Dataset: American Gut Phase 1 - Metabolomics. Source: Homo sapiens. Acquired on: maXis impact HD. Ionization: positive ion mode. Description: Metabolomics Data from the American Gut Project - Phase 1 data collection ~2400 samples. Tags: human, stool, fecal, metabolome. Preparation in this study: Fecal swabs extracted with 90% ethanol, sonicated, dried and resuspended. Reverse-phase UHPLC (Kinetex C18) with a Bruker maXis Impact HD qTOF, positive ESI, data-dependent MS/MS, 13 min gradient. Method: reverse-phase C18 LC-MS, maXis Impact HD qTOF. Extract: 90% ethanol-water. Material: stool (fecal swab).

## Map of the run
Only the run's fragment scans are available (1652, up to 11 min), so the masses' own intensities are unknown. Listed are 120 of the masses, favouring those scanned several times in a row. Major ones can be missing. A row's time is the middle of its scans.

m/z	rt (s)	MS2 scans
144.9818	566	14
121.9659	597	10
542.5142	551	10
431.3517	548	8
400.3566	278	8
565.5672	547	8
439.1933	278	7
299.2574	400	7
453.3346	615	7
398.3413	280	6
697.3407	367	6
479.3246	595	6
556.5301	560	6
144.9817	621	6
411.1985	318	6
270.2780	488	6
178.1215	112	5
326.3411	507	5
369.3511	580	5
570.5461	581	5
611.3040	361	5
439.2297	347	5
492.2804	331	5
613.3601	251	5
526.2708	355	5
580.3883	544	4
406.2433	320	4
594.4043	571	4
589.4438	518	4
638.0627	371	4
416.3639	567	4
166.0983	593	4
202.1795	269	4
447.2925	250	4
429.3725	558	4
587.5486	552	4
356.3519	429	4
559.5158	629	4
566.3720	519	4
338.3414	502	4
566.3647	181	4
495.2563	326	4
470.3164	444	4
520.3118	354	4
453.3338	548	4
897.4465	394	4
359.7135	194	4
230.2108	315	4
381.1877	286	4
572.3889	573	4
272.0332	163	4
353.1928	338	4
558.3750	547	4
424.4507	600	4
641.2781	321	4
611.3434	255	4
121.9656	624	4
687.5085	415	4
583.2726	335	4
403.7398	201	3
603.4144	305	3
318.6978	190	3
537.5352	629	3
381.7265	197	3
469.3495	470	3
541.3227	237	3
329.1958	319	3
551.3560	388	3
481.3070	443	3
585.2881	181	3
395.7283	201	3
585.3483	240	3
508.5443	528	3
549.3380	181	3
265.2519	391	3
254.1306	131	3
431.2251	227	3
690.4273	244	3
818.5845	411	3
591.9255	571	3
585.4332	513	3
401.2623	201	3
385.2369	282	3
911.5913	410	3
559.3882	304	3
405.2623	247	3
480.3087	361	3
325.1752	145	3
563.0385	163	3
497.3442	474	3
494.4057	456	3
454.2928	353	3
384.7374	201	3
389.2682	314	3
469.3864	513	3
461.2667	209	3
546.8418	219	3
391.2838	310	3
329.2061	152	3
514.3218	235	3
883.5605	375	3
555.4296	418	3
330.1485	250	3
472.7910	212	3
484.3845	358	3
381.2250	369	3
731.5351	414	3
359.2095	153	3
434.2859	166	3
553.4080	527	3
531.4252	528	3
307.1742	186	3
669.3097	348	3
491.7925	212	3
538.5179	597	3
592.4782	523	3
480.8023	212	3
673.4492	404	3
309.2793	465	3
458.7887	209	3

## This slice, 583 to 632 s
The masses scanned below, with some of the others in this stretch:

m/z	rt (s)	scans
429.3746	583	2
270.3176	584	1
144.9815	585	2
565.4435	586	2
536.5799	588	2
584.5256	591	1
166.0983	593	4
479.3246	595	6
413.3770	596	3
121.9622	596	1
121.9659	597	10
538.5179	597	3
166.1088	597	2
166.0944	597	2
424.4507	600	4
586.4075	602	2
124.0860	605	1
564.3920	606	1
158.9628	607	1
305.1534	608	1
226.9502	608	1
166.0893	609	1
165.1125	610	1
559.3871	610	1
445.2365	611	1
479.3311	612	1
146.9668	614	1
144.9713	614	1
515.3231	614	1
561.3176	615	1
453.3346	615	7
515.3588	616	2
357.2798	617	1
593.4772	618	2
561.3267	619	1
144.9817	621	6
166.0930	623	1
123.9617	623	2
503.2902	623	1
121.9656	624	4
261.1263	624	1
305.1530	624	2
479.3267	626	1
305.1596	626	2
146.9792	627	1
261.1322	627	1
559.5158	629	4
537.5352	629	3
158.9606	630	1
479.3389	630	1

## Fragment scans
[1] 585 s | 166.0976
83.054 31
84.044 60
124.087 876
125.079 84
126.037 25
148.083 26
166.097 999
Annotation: Ion C8H12N3O+, likely [M+H]+ of C8H11N3O; structure open. (p = 0.96). Class: Organonitrogen compounds.
Fragment ions:
- 84.044 = C4H6NO+ (loss of C4H6N2)
- 124.087 = C6H10N3+ (loss of C2H2O)
- 166.097 = C8H12N3O+ (precursor)
Ranked candidates for C8H11N3O [M+H]+:
- N-(4,6-dimethylpyrimidin-2-yl)acetamide, CC(=O)Nc1nc(C)cc(C)n1, p=0.05
- N-(2,5-dimethylpyrimidin-4-yl)acetamide, CC(=O)Nc1nc(C)ncc1C (in silico), p=0.05
- none of these, p=0.90

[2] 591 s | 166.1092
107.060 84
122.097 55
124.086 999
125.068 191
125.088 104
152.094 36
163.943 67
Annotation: Ion C7H12N5+, likely [M+H]+ of C7H11N5; structure open. (p = 0.90).
Fragment ions:
- 107.060 = C6H7N2+ (loss of CH5N3)
- 124.086 = C6H10N3+ (loss of CH2N2)
Ranked candidates for C7H11N5 [M+H]+:
- 2-(4,6-dimethylpyrimidin-2-yl)guanidine, Cc1cc(C)nc(N=C(N)N)n1, p=0.20
- 2-(2,6-dimethylpyrimidin-4-yl)guanidine, Cc1cc(N=C(N)N)nc(C)n1, p=0.08
- none of these, p=0.72

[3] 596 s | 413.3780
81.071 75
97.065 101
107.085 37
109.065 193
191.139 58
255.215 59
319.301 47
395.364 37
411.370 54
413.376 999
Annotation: The ion is C29H49O+. (p = 0.92). Class: Steroids and steroid derivatives.
Fragment ions:
- 81.071 = C6H9+
- 97.065 = C6H9O+
- 107.085 = C8H11+
- 109.065 = C7H9O+
- 413.376 = C29H49O+ (precursor)

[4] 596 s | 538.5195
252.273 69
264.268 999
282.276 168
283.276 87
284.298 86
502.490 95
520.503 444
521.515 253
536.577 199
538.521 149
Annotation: [M+H]+ of Cer 18:1;O2/16:0, C34H67NO3 (rule-based lipid annotation).
Fragment ions:
- 264.268 = C18H34N+
- 538.521 = C34H68NO3+ (precursor)

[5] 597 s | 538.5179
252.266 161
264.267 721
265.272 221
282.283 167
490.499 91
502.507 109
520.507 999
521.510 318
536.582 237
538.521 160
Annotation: Tentatively the lipid Cer 34:1;O2 (C34H67NO3, [M+H]+). A better scan would help confirm this. (p = 0.69).
Fragment ions:
- 264.267 = C18H34N+
- 490.499 = C33H64NO+ (loss of CH4O2)
- 520.507 = C34H66NO2+ (loss of H2O)
- 538.521 = C34H68NO3+ (precursor)

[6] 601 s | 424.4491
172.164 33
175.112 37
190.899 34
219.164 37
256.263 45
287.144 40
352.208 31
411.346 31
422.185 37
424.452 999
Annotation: Ion formula probably C28H58NO+. A better scan would help confirm this.

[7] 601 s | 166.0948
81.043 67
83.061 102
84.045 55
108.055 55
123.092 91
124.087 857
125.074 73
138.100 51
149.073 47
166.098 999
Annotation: Ion C8H12N3O+, likely [M+H]+ of C8H11N3O; structure open. (p = 0.87).
Fragment ions:
- 83.061 = C4H7N2+ (loss of C4H5NO)
- 84.045 = C4H6NO+ (loss of C4H6N2)
- 108.055 = C5H6N3+ (loss of C3H6O)
- 123.092 = C7H11N2+ (loss of HNCO)
- 124.087 = C6H10N3+ (loss of C2H2O)
- 166.098 = C8H12N3O+ (precursor)
Ranked candidates for C8H11N3O [M+H]+:
- CC(=O)Nc1ccc(C)c(N)n1 (in silico), p=0.08
- CC(=O)Nc1cc(C)cc(N)n1 (in silico), p=0.04
- CC(=O)Nc1nc(N)ccc1C (in silico), p=0.03
- none of these, p=0.85

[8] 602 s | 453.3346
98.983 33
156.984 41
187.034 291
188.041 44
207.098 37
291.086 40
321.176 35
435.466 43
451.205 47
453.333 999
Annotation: Ion formula probably C30H45O3+. A better scan would help confirm this.

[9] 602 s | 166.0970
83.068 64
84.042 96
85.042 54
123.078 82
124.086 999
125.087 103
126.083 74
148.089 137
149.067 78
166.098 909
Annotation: Ion C8H12N3O+, likely [M+H]+ of C8H11N3O; structure open. (p = 0.90). Class: Organonitrogen compounds. A better scan would help confirm this.
Fragment ions:
- 124.086 = C6H10N3+ (loss of C2H2O)
- 166.098 = C8H12N3O+ (precursor)
Ranked candidates for C8H11N3O [M+H]+:
- N-(2,5-dimethylpyrimidin-4-yl)acetamide, CC(=O)Nc1nc(C)ncc1C (in silico), p=0.07
- N-(2,6-dimethylpyrimidin-4-yl)acetamide, CC(=O)Nc1cc(C)nc(C)n1 (in silico), p=0.06
- N-(4,6-dimethylpyrimidin-2-yl)acetamide, CC(=O)Nc1nc(C)cc(C)n1, p=0.05
- none of these, p=0.82

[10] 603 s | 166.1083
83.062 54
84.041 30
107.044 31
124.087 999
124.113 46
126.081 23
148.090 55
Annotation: Ion C7H12N5+, likely [M+H]+ of C7H11N5; structure open. A better scan would help confirm this. (p = 0.76).
Fragment ions:
- 124.087 = C6H10N3+ (loss of CH2N2)
Ranked candidates for C7H11N5 [M+H]+:
- 2-(4,6-dimethylpyrimidin-2-yl)guanidine, Cc1cc(C)nc(N=C(N)N)n1, p=0.15
- 2-(2,6-dimethylpyrimidin-4-yl)guanidine, Cc1cc(N=C(N)N)nc(C)n1, p=0.06
- none of these, p=0.79

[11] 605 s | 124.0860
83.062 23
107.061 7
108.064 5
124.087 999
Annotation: The ion is C6H10N3+. May be an in-source fragment.

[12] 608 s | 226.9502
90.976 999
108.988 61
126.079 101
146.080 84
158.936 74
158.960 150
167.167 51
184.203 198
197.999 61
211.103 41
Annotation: Reads as salt cluster ion. (p = 0.97)

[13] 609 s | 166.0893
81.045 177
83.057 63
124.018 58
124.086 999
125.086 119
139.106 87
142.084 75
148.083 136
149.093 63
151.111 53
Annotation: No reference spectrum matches. Formula: undetermined.

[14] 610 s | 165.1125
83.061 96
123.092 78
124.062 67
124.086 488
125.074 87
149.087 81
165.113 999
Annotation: Ion formula probably C8H13N4+. A better scan would help confirm this. (p = 0.69).
Fragment ions:
- 83.061 = C4H7N2+ (loss of C4H6N2)
- 123.092 = C7H11N2+ (loss of CH2N2)
- 124.086 = C6H10N3+ (loss of C2H3N)
- 165.113 = C8H13N4+ (precursor)

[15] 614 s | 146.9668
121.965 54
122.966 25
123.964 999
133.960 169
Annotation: Reads as inorganic or metal-containing ion. (p = 0.80)

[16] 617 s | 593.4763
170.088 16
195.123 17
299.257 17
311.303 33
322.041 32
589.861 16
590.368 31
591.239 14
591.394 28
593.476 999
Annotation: Ion formula probably C36H65O6+. A better scan would help confirm this.

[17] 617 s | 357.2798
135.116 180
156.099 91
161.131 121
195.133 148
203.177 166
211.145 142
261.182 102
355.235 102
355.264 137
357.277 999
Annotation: Ion formula probably C24H37O2+.

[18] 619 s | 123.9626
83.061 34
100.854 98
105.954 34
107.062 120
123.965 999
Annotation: Reads as inorganic or metal-containing ion. A better scan would help confirm this. (p = 0.71)

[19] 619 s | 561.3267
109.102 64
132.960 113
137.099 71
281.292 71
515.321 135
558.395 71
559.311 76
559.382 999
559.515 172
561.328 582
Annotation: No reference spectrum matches. Formula: undetermined. Losses from the precursor: CH2O2 to 515.321. Fragments with one fitting formula: 109.102 C8H13+.

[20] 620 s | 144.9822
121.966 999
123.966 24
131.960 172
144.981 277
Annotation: Reads as inorganic or metal-containing ion. (p = 0.80)

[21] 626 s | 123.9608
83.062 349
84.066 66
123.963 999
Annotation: Reads as inorganic or metal-containing ion. A better scan would help confirm this. (p = 0.52)

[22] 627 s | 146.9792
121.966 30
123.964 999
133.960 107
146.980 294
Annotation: Reads as inorganic or metal-containing ion. (p = 0.80)

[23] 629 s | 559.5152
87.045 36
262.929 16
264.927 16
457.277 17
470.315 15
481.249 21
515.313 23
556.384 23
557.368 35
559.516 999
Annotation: Ion formula probably C34H68N2NaO2+. Another ion of the same compound would help confirm this.

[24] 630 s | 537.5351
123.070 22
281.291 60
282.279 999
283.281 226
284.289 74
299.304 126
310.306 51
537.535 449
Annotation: Ion C34H69N2O2+, likely [M+H]+ of C34H68N2O2; structure open. A better scan would help confirm this. (p = 0.79).
Fragment ions:
- 282.279 = C18H36NO+
- 299.304 = C18H39N2O+
- 537.535 = C34H69N2O2+ (precursor)
Ranked candidates for C34H68N2O2 [M+H]+:
- N-[2-(hexadecanoylamino)ethyl]hexadecanamide, CCCCCCCCCCCCCCCC(=O)NCCNC(=O)CCCCCCCCCCCCCCC, p=0.24
- 2-hexyl-N-[2-(2-hexyldecanoylamino)ethyl]decanamide, CCCCCCCCC(CCCCCC)C(=O)NCCNC(=O)C(CCCCCC)CCCCCCCC, p=0.04
- none of these, p=0.72

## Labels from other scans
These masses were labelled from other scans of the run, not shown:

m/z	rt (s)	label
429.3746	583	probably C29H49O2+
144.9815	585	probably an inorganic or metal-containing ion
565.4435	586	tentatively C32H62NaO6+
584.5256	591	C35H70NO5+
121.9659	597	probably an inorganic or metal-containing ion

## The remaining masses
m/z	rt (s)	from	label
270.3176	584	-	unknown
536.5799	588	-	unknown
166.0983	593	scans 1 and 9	probably C8H11N3O [M+H]+
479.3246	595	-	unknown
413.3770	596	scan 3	C29H49O+
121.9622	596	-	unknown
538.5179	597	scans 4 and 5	Cer 18:1;O2/16:0, C34H67NO3 [M+H]+
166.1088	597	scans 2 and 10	probably C7H11N5 [M+H]+
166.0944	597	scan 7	probably C8H11N3O [M+H]+
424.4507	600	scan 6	tentatively C28H58NO+
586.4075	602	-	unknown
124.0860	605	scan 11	probably C6H10N3+
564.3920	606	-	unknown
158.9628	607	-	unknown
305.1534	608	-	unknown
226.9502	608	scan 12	probably a salt cluster ion
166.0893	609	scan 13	unknown
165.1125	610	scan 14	tentatively C8H13N4+
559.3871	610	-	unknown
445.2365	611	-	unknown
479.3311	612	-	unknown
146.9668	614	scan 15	probably an inorganic or metal-containing ion
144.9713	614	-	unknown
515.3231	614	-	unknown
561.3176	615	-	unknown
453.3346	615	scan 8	tentatively C30H45O3+
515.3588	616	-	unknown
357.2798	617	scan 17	tentatively C24H37O2+
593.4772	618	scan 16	tentatively C36H65O6+
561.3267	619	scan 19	unknown
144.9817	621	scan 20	probably an inorganic or metal-containing ion
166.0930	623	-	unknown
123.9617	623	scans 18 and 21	probably an inorganic or metal-containing ion
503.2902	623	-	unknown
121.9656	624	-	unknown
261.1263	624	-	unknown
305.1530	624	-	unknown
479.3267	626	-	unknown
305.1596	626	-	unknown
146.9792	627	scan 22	probably an inorganic or metal-containing ion
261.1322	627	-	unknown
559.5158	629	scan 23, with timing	probably [M+Na]+ of the molecule that gives 537.5352 (C34H68N2O2)
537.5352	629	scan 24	probably C34H68N2O2 [M+H]+
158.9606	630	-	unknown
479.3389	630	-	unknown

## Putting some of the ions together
- At 629 s, 2 masses probably come from one molecule, C34H68N2O2: 537.5352 [M+H]+ and 559.5158 [M+Na]+.